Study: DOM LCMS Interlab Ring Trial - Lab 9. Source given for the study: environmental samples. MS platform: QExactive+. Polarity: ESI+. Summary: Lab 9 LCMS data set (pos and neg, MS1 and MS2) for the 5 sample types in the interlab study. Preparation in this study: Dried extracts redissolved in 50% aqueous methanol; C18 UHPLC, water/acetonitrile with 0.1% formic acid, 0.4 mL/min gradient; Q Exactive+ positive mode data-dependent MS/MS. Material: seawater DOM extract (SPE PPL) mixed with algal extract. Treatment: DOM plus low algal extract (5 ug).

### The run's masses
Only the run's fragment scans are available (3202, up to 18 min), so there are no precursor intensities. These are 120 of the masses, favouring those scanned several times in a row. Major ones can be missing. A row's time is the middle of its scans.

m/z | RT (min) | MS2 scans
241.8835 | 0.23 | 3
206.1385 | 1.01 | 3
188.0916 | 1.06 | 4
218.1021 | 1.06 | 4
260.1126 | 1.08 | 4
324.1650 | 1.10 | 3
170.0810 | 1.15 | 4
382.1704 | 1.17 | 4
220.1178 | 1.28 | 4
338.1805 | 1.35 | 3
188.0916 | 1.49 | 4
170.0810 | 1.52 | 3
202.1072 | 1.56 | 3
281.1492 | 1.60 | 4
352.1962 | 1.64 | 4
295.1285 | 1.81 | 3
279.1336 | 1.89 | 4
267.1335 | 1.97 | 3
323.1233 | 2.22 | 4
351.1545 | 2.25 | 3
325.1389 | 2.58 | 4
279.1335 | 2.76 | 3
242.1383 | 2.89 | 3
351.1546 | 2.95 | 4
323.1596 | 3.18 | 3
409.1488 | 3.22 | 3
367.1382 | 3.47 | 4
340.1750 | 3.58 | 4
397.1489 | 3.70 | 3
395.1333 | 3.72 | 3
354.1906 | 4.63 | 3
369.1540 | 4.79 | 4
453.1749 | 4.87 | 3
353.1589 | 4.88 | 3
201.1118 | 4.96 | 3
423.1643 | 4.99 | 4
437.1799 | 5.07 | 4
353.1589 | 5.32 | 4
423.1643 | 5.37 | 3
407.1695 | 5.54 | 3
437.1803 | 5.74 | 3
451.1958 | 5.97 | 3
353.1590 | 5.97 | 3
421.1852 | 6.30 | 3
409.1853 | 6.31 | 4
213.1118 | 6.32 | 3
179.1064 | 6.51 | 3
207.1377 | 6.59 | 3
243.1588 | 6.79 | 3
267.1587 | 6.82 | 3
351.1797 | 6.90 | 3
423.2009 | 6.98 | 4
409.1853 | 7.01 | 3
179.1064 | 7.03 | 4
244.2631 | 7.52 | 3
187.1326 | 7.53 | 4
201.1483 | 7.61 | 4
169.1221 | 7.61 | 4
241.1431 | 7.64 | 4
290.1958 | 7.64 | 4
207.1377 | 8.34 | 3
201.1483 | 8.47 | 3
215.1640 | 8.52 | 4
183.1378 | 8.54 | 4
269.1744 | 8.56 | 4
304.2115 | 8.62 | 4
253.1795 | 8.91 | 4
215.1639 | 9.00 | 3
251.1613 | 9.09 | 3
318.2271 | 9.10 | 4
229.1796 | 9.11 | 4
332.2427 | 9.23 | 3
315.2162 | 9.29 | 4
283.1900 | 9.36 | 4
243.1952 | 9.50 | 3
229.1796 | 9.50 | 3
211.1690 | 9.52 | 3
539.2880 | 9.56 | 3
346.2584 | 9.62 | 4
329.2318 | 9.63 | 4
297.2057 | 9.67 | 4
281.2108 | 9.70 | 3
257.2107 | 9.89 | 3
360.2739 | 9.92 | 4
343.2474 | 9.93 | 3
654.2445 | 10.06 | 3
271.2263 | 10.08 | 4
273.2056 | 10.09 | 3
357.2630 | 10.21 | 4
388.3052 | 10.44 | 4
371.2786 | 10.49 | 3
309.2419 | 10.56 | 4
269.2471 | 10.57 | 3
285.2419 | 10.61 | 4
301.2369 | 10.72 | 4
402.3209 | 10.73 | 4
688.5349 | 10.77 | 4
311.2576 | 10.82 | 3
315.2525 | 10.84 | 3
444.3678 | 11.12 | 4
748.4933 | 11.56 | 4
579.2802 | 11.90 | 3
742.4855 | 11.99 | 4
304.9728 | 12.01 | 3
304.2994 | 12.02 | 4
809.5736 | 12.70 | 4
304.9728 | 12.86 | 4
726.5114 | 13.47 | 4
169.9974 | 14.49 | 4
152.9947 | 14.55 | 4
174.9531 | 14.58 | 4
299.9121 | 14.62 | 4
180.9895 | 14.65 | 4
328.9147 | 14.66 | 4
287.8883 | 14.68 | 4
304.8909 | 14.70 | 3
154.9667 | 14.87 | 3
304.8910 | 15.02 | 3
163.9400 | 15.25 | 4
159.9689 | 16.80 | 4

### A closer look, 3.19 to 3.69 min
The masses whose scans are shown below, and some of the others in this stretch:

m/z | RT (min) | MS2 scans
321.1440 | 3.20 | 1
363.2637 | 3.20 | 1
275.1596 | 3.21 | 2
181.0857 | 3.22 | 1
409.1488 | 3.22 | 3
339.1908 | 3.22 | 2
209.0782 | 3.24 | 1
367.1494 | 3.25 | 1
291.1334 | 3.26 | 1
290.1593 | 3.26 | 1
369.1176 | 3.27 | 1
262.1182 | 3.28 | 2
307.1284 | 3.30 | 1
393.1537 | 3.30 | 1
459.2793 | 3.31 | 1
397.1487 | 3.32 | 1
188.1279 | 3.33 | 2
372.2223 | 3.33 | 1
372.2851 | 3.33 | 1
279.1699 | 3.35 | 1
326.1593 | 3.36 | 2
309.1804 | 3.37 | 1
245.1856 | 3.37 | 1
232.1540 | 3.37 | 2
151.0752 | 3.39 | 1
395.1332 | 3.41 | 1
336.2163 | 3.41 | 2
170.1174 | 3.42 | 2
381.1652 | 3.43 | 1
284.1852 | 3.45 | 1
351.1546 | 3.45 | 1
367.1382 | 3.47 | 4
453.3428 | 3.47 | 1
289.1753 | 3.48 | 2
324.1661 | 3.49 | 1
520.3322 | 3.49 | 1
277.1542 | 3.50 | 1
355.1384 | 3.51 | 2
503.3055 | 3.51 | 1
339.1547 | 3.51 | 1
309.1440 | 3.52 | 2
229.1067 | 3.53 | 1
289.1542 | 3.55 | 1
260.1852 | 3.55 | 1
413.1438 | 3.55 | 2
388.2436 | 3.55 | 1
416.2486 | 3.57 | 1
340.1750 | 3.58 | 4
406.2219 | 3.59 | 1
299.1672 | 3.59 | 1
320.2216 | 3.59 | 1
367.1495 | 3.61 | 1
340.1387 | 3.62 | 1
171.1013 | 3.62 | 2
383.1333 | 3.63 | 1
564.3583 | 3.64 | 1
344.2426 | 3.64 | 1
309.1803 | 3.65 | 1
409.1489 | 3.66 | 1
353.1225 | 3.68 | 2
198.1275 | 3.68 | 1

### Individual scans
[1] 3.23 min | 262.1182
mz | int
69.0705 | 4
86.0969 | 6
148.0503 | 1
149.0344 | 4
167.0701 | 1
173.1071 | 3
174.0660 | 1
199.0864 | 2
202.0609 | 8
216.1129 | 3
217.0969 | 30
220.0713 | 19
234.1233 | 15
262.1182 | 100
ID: [M+H]+ of C13H15N3O3, probably Imazapyr, CC(C)C1(C)NC(c2ncccc2C(=O)O)=NC1=O. Estimated probability 0.86. Likely class: Carboxylic acids and derivatives.
Annotated peaks:
  69.0705 C5H9+
  86.0969 C5H12N+
  148.0503 C7H6N3O+
  149.0344 C7H5N2O2+
  173.1071 C11H13N2+ (loss of C2H3NO3)
  199.0864 C12H11N2O+ (loss of CH5NO2)
  202.0609 C10H8N3O2+ (loss of C3H8O)
  216.1129 C12H14N3O+ (loss of CH2O2)
  217.0969 C12H13N2O2+ (loss of CH3NO)
  220.0713 C10H10N3O3+ (loss of C3H6)
  234.1233 C12H16N3O2+ (loss of CO)
  262.1182 precursor
Candidates for C13H15N3O3 [M+H]+, with the chance of each:
  Imazapyr, CC(C)C1(C)NC(c2ncccc2C(=O)O)=NC1=O 86%
  not listed 14%

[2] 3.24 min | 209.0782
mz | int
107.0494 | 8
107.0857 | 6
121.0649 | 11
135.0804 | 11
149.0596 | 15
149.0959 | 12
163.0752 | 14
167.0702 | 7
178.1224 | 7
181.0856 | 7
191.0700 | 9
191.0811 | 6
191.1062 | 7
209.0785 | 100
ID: Ion formula probably C9H14NaO4+. Estimated probability 0.58.
Annotated peaks:
  107.0494 C7H7O+
  107.0857 C8H11+
  121.0649 C8H9O+
  135.0804 C9H11O+
  149.0596 C9H9O2+
  167.0702 C9H11O3+
  209.0785 precursor

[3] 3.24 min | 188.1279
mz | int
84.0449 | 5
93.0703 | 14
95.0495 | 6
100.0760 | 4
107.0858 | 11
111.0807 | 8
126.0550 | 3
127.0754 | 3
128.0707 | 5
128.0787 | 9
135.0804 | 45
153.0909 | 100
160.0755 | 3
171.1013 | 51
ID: Likely formula C9H14O3 ([M+NH4]+, ion C9H18NO3+). Estimated probability 0.95. Likely class: Lactones.
Annotated peaks:
  93.0703 C7H9+
  95.0495 C6H7O+
  107.0858 C8H11+
  111.0807 C7H11O+ (loss of C2H7NO2)
  135.0804 C9H11O+ (loss of 2 H2O + NH3)
  153.0909 C9H13O2+ (loss of H2O + NH3)
  171.1013 C9H15O3+ (loss of NH3)
Candidates for C9H14O3 [M+NH4]+, with the chance of each:
  5-(4-oxopentyl)oxolan-2-one, CC(=O)CCCC1CCC(=O)O1 22%
  6-(3-oxobutyl)oxan-2-one, CC(=O)CCC1CCCC(=O)O1 4%
  not listed 74%

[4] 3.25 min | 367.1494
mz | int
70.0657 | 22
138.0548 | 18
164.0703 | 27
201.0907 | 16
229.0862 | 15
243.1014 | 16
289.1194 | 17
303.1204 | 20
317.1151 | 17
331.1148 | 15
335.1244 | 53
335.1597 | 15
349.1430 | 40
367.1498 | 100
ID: Ion formula probably C17H23N2O7+. Estimated probability 0.59.
Annotated peaks:
  70.0657 C4H8N+
  138.0548 C7H8NO2+
  164.0703 C9H10NO2+
  201.0907 C13H13O2+
  229.0862 C14H13O3+
  243.1014 C15H15O3+
  289.1194 C15H17N2O4+ (loss of C2H6O3)
  335.1244 C16H19N2O6+ (loss of CH4O)
  367.1498 precursor

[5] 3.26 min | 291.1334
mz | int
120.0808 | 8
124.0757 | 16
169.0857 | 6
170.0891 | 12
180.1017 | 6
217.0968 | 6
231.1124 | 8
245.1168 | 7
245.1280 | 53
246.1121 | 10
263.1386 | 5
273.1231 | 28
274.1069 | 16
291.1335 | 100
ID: Ion formula C15H19N2O4+; adduct and structure open. Estimated probability 0.99.
Annotated peaks:
  120.0808 C8H10N+
  124.0757 C7H10NO+
  169.0857 C9H13O3+
  180.1017 C10H14NO2+
  217.0968 C12H13N2O2+ (loss of C3H6O2)
  231.1124 C13H15N2O2+ (loss of C2H4O2)
  245.1280 C14H17N2O2+ (loss of CH2O2)
  246.1121 C14H16NO3+ (loss of CH3NO)
  263.1386 C14H19N2O3+ (loss of CO)
  273.1231 C15H17N2O3+ (loss of H2O)
  291.1335 precursor

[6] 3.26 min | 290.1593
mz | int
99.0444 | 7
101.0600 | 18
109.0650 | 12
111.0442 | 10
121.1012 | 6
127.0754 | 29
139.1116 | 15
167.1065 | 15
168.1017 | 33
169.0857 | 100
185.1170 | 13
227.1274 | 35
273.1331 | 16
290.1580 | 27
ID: Ion formula C13H24NO6+; adduct and structure open. Estimated probability 0.99.
Annotated peaks:
  99.0444 C5H7O2+
  101.0600 C5H9O2+
  109.0650 C7H9O+
  111.0442 C6H7O2+
  121.1012 C9H13+
  127.0754 C7H11O2+
  139.1116 C9H15O+
  167.1065 C10H15O2+
  168.1017 C9H14NO2+
  169.0857 C9H13O3+
  185.1170 C10H17O3+
  227.1274 C12H19O4+ (loss of CH5NO2)
  273.1331 C13H21O6+ (loss of NH3)
  290.1580 precursor

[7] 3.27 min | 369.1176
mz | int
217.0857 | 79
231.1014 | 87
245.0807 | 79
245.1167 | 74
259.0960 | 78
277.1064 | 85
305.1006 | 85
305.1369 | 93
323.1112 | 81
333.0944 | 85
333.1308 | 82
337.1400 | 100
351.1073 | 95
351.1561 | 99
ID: Ion formula probably C17H21O9+. Estimated probability 0.84.
Annotated peaks:
  217.0857 C13H13O3+
  231.1014 C14H15O3+
  245.0807 C14H13O4+
  351.1073 C17H19O8+ (loss of H2O)

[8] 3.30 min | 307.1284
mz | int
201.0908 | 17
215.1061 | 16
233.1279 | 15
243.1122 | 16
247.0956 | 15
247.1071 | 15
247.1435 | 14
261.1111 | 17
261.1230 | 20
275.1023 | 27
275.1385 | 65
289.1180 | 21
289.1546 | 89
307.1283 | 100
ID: Ion formula C15H19N2O5+; adduct and structure open.

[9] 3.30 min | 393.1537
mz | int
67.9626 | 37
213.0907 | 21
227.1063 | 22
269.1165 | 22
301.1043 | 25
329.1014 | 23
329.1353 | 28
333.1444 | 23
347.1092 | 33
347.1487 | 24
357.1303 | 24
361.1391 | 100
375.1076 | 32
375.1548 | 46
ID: Ion formula probably C20H25O8+.

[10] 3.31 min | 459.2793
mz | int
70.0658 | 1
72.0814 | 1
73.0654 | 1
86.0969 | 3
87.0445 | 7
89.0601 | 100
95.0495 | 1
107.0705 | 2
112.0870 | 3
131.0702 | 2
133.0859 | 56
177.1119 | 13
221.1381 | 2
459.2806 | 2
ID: [M+H]+ of C20H42O11: decaethylene glycol, OCCOCCOCCOCCOCCOCCOCCOCCOCCOCCO. Estimated probability 0.91. Likely class: Organooxygen compounds.
Annotated peaks:
  87.0445 C4H7O2+
  89.0601 C4H9O2+ (piece *CCOCCO)
  133.0859 C6H13O3+ (piece *CCOCCOCCO)
  177.1119 C8H17O4+ (piece *CCOCCOCCOCCO)
  459.2806 precursor
Candidates for C20H42O11 [M+H]+, with the chance of each:
  decaethylene glycol, OCCOCCOCCOCCOCCOCCOCCOCCOCCOCCO 91%
  not listed 9%

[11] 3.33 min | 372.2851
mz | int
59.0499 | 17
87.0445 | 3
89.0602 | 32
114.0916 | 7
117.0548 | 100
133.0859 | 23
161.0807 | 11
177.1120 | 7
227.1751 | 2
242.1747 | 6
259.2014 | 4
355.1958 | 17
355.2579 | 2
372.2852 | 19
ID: Likely formula C19H37N3O4 ([M+H]+, ion C19H38N3O4+). Estimated probability 0.96.
Annotated peaks:
  59.0499 C3H7O+
  114.0916 C6H12NO+
  117.0548 C5H9O3+
  161.0807 C7H13O4+
  242.1747 C13H24NO3+
  372.2852 precursor
Candidates for C19H37N3O4 [M+H]+, with the chance of each:
  COC(=O)CCCCCNC(=O)CCCCCNC(=O)CCCCCN (in silico) 10%
  not listed 90%

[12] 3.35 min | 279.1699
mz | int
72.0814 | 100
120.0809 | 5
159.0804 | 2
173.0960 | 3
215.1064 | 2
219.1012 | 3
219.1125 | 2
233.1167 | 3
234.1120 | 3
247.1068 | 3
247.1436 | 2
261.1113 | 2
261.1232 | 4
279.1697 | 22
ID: Likely formula C15H22N2O3 ([M+H]+, ion C15H23N2O3+). Estimated probability 0.93. Likely class: Carboxylic acids and derivatives.
Annotated peaks:
  72.0814 C4H10N+
  120.0809 C8H10N+
  279.1697 precursor

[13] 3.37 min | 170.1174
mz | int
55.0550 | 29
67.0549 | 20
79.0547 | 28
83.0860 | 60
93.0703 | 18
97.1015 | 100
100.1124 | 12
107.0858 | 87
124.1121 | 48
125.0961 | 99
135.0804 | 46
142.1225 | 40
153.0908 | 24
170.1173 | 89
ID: Ion formula C9H16NO2+; adduct and structure open. Estimated probability 1.00.
Annotated peaks:
  55.0550 C4H7+
  67.0549 C5H7+
  79.0547 C6H7+ (loss of C3H9NO2)
  83.0860 C6H11+ (loss of C3H5NO2)
  93.0703 C7H9+ (loss of C2H7NO2)
  97.1015 C7H13+ (loss of C2H3NO2)
  100.1124 C6H14N+ (loss of C3H2O2)
  107.0858 C8H11+ (loss of CH5NO2)
  124.1121 C8H14N+ (loss of CH2O2)
  125.0961 C8H13O+ (loss of CH3NO)
  135.0804 C9H11O+ (loss of H2O + NH3)
  142.1225 C8H16NO+ (loss of CO)
  153.0908 C9H13O2+ (loss of NH3)
  170.1173 precursor

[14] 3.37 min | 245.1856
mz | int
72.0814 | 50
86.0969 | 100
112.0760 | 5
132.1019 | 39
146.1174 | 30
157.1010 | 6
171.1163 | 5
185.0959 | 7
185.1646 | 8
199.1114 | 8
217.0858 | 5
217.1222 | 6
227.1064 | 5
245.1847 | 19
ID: Likely formula C12H24N2O3 ([M+H]+, ion C12H25N2O3+). Estimated probability 0.95. Likely class: Carboxylic acids and derivatives.
Annotated peaks:
  72.0814 C4H10N+
  86.0969 C5H12N+
  112.0760 C6H10NO+
  132.1019 C6H14NO2+
  146.1174 C7H16NO2+ (loss of C5H9NO)
  185.1646 C10H21N2O+ (loss of C2H4O2)
  245.1847 precursor
Candidates for C12H24N2O3 [M+H]+, with the chance of each:
  COC(=O)C(CC(C)C)NC(=O)C(N)C(C)C 19%
  not listed 81%

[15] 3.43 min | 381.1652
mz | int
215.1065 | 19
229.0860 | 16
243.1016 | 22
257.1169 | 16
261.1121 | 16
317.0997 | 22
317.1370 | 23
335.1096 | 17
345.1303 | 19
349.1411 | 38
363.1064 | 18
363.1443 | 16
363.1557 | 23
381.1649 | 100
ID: Ion formula probably C18H25N2O7+. This ion alone may not settle the call. Estimated probability 0.61.
Annotated peaks:
  215.1065 C14H15O2+
  229.0860 C14H13O3+
  243.1016 C15H15O3+
  257.1169 C16H17O3+
  261.1121 C15H17O4+
  349.1411 C17H21N2O6+ (loss of CH4O)
  363.1557 C18H23N2O6+ (loss of H2O)
  381.1649 precursor

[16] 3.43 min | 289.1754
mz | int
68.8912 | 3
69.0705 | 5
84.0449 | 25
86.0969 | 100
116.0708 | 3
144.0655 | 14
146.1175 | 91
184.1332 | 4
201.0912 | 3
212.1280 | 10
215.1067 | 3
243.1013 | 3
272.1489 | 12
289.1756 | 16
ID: Likely formula C13H24N2O5 ([M+H]+, ion C13H25N2O5+). Estimated probability 0.99. Likely class: Carboxylic acids and derivatives.
Annotated peaks:
  69.0705 C5H9+
  84.0449 C4H6NO+
  86.0969 C5H12N+
  144.0655 C6H10NO3+
  146.1175 C7H16NO2+
  184.1332 C10H18NO2+
  212.1280 C11H18NO3+ (loss of C2H7NO2)
  272.1489 C13H22NO5+ (loss of NH3)
  289.1756 precursor
Candidates for C13H24N2O5 [M+H]+, with the chance of each:
  COC(=O)C(N)CCC(=O)NC(CC(C)C)C(=O)OC (in silico) 13%
  not listed 87%

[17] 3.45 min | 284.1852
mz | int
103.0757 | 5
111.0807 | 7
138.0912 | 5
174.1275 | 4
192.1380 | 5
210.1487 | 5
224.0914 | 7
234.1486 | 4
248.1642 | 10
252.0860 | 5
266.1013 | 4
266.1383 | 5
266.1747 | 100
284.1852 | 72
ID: Ion formula C15H26NO4+; adduct and structure open. Estimated probability 1.00.
Annotated peaks:
  103.0757 C5H11O2+
  111.0807 C7H11O+
  138.0912 C8H12NO+
  174.1275 C12H16N+
  192.1380 C12H18NO+ (loss of C3H8O3)
  210.1487 C12H20NO2+ (loss of C3H6O2)
  234.1486 C14H20NO2+
  248.1642 C15H22NO2+ (loss of 2 H2O)
  266.1747 C15H24NO3+ (loss of H2O)
  284.1852 precursor

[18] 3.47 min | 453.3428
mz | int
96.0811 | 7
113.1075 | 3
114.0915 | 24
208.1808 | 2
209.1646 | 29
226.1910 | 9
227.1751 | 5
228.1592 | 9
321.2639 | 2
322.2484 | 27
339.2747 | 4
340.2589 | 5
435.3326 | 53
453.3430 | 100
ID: Ion formula C24H45N4O4+; adduct and structure open.

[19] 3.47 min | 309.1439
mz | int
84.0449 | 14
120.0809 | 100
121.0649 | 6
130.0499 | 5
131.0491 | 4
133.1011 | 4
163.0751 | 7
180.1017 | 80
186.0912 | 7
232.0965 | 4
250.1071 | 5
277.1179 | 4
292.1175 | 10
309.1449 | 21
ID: Likely formula C15H20N2O5 ([M+H]+, ion C15H21N2O5+). Estimated probability 0.98. Likely class: Carboxylic acids and derivatives.
Annotated peaks:
  84.0449 C4H6NO+
  120.0809 C8H10N+
  121.0649 C8H9O+
  130.0499 C5H8NO3+
  163.0751 C10H11O2+
  180.1017 C10H14NO2+
  186.0912 C12H12NO+
  232.0965 C13H14NO3+ (loss of C2H7NO2)
  250.1071 C13H16NO4+ (loss of C2H5NO)
  277.1179 C14H17N2O4+ (loss of CH4O)
  309.1449 precursor
Candidates for C15H20N2O5 [M+H]+, with the chance of each:
  COC(=O)C(Cc1ccccc1)NC(=O)CCC(N)C(=O)O (in silico) 23%
  not listed 77%

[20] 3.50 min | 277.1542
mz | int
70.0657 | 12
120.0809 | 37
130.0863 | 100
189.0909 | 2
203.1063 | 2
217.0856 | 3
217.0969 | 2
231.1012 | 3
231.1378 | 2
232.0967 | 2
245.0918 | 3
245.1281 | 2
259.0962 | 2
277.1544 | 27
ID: Likely formula C15H20N2O3 ([M+H]+, ion C15H21N2O3+). Estimated probability 0.92. Likely class: Carboxylic acids and derivatives.
Annotated peaks:
  70.0657 C4H8N+
  120.0809 C8H10N+
  130.0863 C6H12NO2+
  277.1544 precursor

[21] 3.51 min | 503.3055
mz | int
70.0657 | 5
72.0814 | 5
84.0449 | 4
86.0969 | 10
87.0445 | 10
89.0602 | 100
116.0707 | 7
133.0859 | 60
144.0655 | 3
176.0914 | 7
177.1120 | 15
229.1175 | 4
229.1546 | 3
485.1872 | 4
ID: [M+H]+ of C22H46O12, probably undecaethylene glycol, OCCOCCOCCOCCOCCOCCOCCOCCOCCOCCOCCO. Estimated probability 0.90. Likely class: Organooxygen compounds. This scan alone may not settle the call.
Annotated peaks:
  87.0445 C4H7O2+
  89.0602 C4H9O2+ (piece *CCOCCO)
  133.0859 C6H13O3+ (piece *CCOCCOCCO)
  177.1120 C8H17O4+ (piece *CCOCCOCCOCCO)
Candidates for C22H46O12 [M+H]+, with the chance of each:
  undecaethylene glycol, OCCOCCOCCOCCOCCOCCOCCOCCOCCOCCOCCO 90%
  not listed 10%

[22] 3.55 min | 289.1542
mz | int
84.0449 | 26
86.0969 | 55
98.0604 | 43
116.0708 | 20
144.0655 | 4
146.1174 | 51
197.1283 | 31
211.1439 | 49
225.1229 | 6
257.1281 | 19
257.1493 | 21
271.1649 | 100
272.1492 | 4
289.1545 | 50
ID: Ion formula probably C16H21N2O3+. The call may need more than this one scan. Estimated probability 0.67.
Annotated peaks:
  84.0449 C4H6NO+
  86.0969 C5H12N+
  98.0604 C5H8NO+
  116.0708 C5H10NO2+
  144.0655 C6H10NO3+
  146.1174 C7H16NO2+
  197.1283 C10H17N2O2+ (loss of C6H4O)
  225.1229 C11H17N2O3+ (loss of C5H4)
  257.1281 C15H17N2O2+ (loss of CH4O)
  289.1545 precursor

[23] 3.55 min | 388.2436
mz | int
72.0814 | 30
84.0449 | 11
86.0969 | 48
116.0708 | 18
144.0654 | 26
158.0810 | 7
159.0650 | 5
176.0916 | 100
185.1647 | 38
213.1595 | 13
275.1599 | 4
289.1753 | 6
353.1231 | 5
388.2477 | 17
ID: Likely formula C18H33N3O6 ([M+H]+, ion C18H34N3O6+). Estimated probability 0.98. Likely class: Polypeptides.
Annotated peaks:
  72.0814 C4H10N+
  84.0449 C4H6NO+
  86.0969 C5H12N+
  116.0708 C5H10NO2+
  144.0654 C6H10NO3+
  158.0810 C7H12NO3+
  159.0650 C7H11O4+
  176.0916 C7H14NO4+
  185.1647 C10H21N2O+
  213.1595 C11H21N2O2+
  275.1599 C12H23N2O5+
  388.2477 precursor

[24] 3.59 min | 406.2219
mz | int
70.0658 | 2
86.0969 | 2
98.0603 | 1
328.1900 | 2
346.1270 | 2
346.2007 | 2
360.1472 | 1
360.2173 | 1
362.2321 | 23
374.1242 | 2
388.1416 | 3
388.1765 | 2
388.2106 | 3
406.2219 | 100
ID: Ion formula probably C22H32NO6+.

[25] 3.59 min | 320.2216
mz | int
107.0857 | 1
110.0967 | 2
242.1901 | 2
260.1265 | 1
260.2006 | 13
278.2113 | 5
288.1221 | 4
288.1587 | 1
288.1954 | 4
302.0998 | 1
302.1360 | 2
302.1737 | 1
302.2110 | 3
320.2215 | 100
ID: Ion formula C19H30NO3+; adduct and structure open. Estimated probability 0.99.
Annotated peaks:
  107.0857 C8H11+
  110.0967 C7H12N+
  242.1901 C17H24N+ (loss of C2H6O3)
  260.2006 C17H26NO+ (loss of C2H4O2)
  278.2113 C17H28NO2+ (loss of C2H2O)
  320.2215 precursor

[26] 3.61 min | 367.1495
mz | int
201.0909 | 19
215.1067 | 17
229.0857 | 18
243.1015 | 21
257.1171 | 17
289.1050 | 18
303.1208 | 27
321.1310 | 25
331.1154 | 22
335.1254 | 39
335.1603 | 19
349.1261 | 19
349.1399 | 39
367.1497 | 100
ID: Ion formula probably C17H23N2O7+. The call may need more than this one scan. Estimated probability 0.61.
Annotated peaks:
  201.0909 C13H13O2+
  215.1067 C14H15O2+
  229.0857 C14H13O3+
  243.1015 C15H15O3+
  257.1171 C16H17O3+
  335.1254 C16H19N2O6+ (loss of CH4O)
  349.1399 C17H21N2O6+ (loss of H2O)
  367.1497 precursor

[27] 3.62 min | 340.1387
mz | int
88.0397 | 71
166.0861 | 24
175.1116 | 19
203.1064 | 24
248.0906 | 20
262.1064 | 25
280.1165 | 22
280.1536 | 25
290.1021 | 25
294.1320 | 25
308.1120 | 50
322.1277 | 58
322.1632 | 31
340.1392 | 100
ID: Likely formula C16H21NO7 ([M+H]+, ion C16H22NO7+).

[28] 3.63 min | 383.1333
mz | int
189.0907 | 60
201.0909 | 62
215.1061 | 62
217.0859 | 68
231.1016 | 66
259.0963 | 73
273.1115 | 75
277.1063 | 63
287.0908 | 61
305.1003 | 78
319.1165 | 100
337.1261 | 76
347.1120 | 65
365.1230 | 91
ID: Likely formula C18H22O9 ([M+H]+, ion C18H23O9+). Estimated probability 0.87.
Annotated peaks:
  189.0907 C12H13O2+
  201.0909 C13H13O2+
  217.0859 C13H13O3+
  231.1016 C14H15O3+
  259.0963 C15H15O4+
  365.1230 C18H21O8+ (loss of H2O)

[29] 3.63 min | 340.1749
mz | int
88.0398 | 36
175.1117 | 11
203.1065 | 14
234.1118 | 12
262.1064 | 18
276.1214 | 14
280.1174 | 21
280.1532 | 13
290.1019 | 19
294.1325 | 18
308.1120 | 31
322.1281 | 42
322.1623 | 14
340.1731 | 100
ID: Small ions: 88.0398 C3H6NO2+.

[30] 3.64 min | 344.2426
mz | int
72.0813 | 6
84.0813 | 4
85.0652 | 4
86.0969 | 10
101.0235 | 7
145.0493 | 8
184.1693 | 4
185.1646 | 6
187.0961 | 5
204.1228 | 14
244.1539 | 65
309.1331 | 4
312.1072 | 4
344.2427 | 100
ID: Likely formula C18H33NO5 ([M+H]+, ion C18H34NO5+). Estimated probability 0.93. Likely class: Fatty Acyls.
Annotated peaks:
  72.0813 C4H10N+
  84.0813 C5H10N+
  85.0652 C5H9O+
  86.0969 C5H12N+
  101.0235 C4H5O3+
  145.0493 C6H9O4+
  184.1693 C11H22NO+
  187.0961 C9H15O4+
  204.1228 C9H18NO4+
  244.1539 C12H22NO4+
  344.2427 precursor
Candidates for C18H33NO5 [M+H]+, with the chance of each:
  CC(C)OC(=O)CCC(=O)OCCN1C(C)(C)CC(O)CC1(C)C (in silico) 8%
  COC(C)C(=O)CCC(=O)OCCN1C(C)(C)CC(O)CC1(C)C 6%
  CCCOC(=O)CCC(=O)OCCN1C(C)(C)CC(O)CC1(C)C (in silico) 4%
  not listed 82%

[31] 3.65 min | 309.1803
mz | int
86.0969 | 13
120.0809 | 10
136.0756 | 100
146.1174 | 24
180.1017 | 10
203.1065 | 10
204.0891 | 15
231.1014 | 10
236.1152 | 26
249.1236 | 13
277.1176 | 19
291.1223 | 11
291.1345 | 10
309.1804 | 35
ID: Likely formula C16H24N2O4 ([M+H]+, ion C16H25N2O4+). Estimated probability 0.93. Likely class: Carboxylic acids and derivatives.
Annotated peaks:
  86.0969 C5H12N+
  120.0809 C8H10N+
  136.0756 C8H10NO+
  146.1174 C7H16NO2+
  180.1017 C10H14NO2+
  203.1065 C13H15O2+
  204.0891 C11H12N2O2+•
  231.1014 C14H15O3+
  236.1152 C12H16N2O3+•
  249.1236 C13H17N2O3+ (loss of C3H8O)
  309.1804 precursor

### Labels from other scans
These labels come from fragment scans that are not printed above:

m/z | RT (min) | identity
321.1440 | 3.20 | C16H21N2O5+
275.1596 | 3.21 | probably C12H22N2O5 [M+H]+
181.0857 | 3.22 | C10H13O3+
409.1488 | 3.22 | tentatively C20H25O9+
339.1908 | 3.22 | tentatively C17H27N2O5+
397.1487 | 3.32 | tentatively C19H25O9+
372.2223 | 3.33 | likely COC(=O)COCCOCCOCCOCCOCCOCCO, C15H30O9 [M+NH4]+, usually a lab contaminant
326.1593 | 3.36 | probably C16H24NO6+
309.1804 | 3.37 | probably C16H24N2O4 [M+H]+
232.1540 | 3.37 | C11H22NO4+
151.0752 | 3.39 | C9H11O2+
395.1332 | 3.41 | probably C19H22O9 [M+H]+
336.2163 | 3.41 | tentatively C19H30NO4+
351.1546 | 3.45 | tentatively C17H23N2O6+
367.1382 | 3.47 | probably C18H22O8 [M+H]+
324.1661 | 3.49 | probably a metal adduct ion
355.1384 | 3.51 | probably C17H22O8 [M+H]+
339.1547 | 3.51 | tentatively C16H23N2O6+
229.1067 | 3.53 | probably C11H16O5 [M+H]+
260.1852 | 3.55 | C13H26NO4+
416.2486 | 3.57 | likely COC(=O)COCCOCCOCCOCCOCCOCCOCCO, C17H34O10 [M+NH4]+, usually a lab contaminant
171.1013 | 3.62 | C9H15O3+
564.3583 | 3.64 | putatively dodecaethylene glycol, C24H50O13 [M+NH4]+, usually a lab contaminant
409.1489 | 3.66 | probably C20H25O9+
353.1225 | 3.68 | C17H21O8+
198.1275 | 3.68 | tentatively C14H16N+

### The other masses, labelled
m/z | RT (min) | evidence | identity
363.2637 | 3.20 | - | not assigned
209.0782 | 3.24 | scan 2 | tentatively C9H14NaO4+
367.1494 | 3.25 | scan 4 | tentatively C17H23N2O7+
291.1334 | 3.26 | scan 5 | C15H19N2O4+
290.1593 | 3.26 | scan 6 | C13H24NO6+
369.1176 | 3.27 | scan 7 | tentatively C17H21O9+
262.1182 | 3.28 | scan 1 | likely Imazapyr, C13H15N3O3 [M+H]+
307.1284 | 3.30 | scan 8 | probably C15H19N2O5+
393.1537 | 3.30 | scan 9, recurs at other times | tentatively C20H25O8+ (perhaps background, or a peak's tail)
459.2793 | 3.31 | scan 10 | decaethylene glycol, C20H42O11 [M+H]+, usually a lab contaminant
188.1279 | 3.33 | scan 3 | probably C9H14O3 [M+NH4]+
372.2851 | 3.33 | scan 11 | probably C19H37N3O4 [M+H]+
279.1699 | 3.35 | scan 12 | probably C15H22N2O3 [M+H]+
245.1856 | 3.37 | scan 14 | probably C12H24N2O3 [M+H]+
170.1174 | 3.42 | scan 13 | C9H16NO2+
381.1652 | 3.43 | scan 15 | tentatively C18H25N2O7+
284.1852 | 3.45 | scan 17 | C15H26NO4+
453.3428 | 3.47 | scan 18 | probably C24H45N4O4+
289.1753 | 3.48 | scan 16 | probably C13H24N2O5 [M+H]+
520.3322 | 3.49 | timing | probably [M+NH4]+ of the molecule that gives 503.3055 (likely undecaethylene glycol), usually a lab contaminant
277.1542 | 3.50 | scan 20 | probably C15H20N2O3 [M+H]+
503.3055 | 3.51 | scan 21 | likely undecaethylene glycol, C22H46O12 [M+H]+, usually a lab contaminant
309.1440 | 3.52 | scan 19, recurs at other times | probably C15H20N2O5 [M+H]+ (perhaps background, or a peak's tail)
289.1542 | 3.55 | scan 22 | tentatively C16H21N2O3+
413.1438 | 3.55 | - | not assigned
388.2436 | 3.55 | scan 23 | probably C18H33N3O6 [M+H]+
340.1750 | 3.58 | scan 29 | not assigned
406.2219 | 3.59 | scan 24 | tentatively C22H32NO6+
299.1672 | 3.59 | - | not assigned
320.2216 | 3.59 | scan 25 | C19H30NO3+
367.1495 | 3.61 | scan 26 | tentatively C17H23N2O7+
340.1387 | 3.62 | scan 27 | probably C16H21NO7 [M+H]+
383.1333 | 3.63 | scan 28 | probably C18H22O9 [M+H]+
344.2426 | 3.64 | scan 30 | probably C18H33NO5 [M+H]+
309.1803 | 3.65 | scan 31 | probably C16H24N2O4 [M+H]+

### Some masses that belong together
- At 3.51 min, 2 masses probably come from one molecule, likely undecaethylene glycol (C22H46O12), usually a lab contaminant: 503.3055 [M+H]+ and 520.3322 [M+NH4]+.